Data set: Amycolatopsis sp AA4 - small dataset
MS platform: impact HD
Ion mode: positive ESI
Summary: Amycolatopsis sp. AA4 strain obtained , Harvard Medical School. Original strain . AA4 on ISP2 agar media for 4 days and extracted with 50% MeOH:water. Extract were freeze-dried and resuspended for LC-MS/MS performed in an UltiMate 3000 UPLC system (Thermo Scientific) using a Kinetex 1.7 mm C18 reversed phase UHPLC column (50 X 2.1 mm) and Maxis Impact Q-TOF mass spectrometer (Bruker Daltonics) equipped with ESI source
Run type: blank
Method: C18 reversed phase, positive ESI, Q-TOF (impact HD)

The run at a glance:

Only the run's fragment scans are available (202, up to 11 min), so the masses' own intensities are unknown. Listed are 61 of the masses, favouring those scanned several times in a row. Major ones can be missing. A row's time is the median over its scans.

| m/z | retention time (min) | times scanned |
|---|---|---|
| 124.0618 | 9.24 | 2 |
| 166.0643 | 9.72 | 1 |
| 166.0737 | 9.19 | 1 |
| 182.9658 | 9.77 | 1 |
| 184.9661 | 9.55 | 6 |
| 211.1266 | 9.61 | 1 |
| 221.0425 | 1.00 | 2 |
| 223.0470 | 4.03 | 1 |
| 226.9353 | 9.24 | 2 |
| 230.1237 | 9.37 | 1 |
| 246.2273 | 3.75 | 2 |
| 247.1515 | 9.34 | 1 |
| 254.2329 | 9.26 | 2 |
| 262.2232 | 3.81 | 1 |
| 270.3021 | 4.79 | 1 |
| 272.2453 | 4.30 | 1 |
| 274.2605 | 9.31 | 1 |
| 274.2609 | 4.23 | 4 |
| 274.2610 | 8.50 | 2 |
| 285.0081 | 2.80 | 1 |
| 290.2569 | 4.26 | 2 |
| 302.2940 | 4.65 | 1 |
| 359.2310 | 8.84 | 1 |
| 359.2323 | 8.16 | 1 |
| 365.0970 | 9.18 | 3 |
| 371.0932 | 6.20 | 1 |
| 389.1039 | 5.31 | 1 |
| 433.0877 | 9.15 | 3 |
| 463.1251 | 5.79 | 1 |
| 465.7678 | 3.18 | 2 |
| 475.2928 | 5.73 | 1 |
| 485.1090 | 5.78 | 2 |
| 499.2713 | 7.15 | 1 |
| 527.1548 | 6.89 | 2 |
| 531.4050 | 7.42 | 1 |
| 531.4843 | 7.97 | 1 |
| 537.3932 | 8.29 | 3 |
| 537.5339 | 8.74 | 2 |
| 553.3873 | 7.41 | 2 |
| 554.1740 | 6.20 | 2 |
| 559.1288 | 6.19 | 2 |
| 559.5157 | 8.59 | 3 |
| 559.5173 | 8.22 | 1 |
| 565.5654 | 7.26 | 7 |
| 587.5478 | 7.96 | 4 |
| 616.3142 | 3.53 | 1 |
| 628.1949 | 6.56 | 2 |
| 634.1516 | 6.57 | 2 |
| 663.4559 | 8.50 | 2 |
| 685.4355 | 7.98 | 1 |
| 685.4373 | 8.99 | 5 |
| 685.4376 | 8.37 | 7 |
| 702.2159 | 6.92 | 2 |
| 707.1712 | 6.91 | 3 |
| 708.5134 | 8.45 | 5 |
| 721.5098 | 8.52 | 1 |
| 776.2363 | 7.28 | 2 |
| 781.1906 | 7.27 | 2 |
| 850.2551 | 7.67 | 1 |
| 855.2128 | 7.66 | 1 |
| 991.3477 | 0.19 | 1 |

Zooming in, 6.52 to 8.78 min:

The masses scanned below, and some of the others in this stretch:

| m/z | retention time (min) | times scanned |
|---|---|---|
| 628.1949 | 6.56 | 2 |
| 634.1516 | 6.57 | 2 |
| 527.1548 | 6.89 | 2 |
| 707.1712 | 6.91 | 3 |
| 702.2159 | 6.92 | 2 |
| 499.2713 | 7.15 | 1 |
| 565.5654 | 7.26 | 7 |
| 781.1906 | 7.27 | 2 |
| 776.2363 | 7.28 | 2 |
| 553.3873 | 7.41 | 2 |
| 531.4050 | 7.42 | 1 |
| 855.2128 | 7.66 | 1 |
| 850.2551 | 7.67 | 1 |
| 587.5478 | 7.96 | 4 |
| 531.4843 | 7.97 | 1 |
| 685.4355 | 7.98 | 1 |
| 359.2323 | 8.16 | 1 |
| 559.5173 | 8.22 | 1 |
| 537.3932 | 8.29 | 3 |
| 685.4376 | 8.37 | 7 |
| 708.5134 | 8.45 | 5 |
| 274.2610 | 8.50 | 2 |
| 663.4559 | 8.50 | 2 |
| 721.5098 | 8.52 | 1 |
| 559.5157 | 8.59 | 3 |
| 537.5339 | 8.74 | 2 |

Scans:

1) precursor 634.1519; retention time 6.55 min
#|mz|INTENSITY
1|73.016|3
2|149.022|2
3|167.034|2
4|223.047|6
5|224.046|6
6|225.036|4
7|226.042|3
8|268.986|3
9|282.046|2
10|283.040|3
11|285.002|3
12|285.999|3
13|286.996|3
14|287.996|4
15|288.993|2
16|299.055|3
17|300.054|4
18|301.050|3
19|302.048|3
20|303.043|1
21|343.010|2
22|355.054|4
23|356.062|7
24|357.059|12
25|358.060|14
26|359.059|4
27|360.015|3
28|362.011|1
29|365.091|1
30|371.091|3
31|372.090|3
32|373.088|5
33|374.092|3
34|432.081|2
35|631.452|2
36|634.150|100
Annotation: No annotation.

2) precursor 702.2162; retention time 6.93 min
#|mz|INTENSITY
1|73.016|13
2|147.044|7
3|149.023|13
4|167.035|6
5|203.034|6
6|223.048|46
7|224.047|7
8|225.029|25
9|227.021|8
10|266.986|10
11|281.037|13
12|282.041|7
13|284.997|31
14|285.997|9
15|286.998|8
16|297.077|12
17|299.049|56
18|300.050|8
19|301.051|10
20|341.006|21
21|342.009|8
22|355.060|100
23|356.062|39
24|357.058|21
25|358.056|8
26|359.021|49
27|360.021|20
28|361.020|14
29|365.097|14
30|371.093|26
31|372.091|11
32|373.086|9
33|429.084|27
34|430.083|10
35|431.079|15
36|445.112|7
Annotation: Candidate ion formulas, none certain: C32H36N3O15+ 0.10.

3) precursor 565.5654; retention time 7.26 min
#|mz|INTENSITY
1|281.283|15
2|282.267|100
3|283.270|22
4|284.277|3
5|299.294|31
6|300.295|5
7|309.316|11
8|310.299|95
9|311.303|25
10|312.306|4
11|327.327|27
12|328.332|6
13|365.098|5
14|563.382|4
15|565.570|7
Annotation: Candidate ion formulas, none certain: C36H73N2O2+ 0.16.

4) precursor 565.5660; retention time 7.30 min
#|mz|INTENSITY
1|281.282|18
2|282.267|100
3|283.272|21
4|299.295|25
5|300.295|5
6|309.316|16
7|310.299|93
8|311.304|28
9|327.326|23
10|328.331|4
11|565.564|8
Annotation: Candidate ion formulas, none certain: C36H73N2O2+ 0.27.

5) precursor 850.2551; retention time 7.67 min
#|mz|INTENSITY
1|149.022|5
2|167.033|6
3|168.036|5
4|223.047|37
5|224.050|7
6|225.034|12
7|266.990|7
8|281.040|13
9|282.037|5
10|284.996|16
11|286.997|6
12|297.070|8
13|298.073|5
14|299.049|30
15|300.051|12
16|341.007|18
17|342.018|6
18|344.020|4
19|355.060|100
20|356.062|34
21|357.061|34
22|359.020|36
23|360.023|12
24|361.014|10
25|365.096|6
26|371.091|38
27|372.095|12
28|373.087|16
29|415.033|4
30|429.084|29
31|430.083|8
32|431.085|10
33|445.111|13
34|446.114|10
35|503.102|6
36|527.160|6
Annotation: Ion formula probably C42H44NO18+. Another ion of the same compound would help confirm this.
Assigned peaks: 223.047 = C10H9NO5+•; 284.996 = C6H7NO12+•; 357.061 = C18H13O8+; 371.091 = C23H15O5+; 430.083 = C13H20NO15+; 446.114 = C14H24NO15+; 503.102 = C20H23O15+; 527.160 = C20H31O16+

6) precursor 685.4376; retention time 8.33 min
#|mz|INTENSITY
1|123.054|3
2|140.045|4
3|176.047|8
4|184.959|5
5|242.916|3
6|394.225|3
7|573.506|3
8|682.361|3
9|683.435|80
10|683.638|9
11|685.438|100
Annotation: Ion formula probably C42H63NaO4P+. Another ion of the same compound would help confirm this.

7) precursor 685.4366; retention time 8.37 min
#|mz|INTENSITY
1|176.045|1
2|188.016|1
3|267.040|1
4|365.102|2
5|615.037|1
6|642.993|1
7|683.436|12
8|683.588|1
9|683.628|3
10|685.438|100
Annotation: Ion formula probably C42H63NaO4P+. Another ion of the same compound would help confirm this.

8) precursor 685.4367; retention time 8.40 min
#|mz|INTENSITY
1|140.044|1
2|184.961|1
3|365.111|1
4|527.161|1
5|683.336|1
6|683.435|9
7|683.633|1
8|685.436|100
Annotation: Ion formula probably C42H63NaO4P+. Another ion of the same compound would help confirm this.

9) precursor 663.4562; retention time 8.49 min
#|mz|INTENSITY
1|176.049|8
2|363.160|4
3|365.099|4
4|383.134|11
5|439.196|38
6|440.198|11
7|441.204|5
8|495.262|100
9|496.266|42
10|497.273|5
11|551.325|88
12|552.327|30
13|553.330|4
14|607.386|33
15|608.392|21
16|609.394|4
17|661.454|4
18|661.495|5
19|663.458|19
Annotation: Composition C42H64O4P+; not identified further. A better scan would help confirm this.

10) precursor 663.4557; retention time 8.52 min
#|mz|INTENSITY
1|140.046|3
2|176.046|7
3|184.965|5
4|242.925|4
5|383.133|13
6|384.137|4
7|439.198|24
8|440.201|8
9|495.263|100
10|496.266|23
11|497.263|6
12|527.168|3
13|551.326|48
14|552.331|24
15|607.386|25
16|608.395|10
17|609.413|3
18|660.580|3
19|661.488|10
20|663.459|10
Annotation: [M+H]+ of C42H63O4P; best candidate, uncertain: Tris(2,4-di-tert-butylphenyl)phosphate, CC(C)(C)c1ccc(OP(=O)(Oc2ccc(C(C)(C)C)cc2C(C)(C)C)Oc2ccc(C(C)(C)C)cc2C(C)(C)C)c(C(C)(C)C)c1. Likely class: Organic phosphoric acids and derivatives. A better scan would help confirm this.
Assigned peaks: 495.263 = C30H40O4P+ (loss of C12H24); 551.326 = C34H48O4P+ (loss of C8H16); 663.459 = C42H64O4P+ precursor
Possible structures for C42H63O4P [M+H]+ (probability): Tris(2,4-di-tert-butylphenyl)phosphate, CC(C)(C)c1ccc(OP(=O)(Oc2ccc(C(C)(C)C)cc2C(C)(C)C)Oc2ccc(C(C)(C)C)cc2C(C)(C)C)c(C(C)(C)C)c1, p=0.56; something else, p=0.44

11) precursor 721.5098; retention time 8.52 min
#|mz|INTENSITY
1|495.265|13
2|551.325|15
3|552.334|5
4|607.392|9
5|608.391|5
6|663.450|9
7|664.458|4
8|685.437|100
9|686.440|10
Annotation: Ion formula probably C44H70N2O4P+. Another ion of the same compound would help confirm this. Some main peaks are unassigned, so the spectrum may be mixed.

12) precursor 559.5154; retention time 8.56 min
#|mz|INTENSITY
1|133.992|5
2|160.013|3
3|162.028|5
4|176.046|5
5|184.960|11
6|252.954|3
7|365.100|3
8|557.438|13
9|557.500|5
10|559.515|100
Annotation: Reads as inorganic or metal-containing ion. A better scan would help confirm this.

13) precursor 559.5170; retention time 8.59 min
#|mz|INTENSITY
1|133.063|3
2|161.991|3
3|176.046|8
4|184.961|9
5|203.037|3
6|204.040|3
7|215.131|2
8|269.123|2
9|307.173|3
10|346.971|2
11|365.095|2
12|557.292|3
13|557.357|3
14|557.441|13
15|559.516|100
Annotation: Reads as inorganic or metal-containing ion. A better scan would help confirm this.

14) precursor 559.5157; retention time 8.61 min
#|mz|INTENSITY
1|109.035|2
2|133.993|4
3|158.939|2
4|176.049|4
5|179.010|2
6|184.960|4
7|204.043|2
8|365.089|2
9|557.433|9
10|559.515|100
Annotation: Reads as inorganic or metal-containing ion. A better scan would help confirm this.

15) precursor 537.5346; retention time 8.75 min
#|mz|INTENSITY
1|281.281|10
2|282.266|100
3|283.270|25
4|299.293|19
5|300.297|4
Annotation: Candidate ion formulas, none certain: C34H69N2O2+ 0.19.

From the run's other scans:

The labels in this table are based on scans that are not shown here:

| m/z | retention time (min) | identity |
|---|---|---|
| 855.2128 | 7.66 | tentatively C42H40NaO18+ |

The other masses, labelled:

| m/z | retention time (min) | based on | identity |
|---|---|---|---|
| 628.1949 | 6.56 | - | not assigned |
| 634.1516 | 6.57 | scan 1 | not assigned |
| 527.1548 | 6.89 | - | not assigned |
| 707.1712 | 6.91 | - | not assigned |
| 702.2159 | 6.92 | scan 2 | not assigned |
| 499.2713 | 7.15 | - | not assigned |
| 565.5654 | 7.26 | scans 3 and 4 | not assigned |
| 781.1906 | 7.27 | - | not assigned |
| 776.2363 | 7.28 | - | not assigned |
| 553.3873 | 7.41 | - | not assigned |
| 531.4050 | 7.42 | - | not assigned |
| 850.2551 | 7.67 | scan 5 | tentatively C42H44NO18+ |
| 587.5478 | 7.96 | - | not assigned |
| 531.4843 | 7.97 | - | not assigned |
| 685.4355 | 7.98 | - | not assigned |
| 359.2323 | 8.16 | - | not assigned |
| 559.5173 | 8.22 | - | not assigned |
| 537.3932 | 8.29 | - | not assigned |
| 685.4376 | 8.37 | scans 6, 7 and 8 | tentatively C42H63NaO4P+ |
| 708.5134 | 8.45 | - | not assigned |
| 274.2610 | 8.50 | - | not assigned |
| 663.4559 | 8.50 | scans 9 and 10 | tentatively Tris(2,4-di-tert-butylphenyl)phosphate, C42H63O4P [M+H]+, usually a lab contaminant |
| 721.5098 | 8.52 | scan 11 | tentatively C44H70N2O4P+ (the spectrum may be mixed) |
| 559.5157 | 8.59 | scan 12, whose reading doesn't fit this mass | not assigned |
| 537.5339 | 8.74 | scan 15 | not assigned |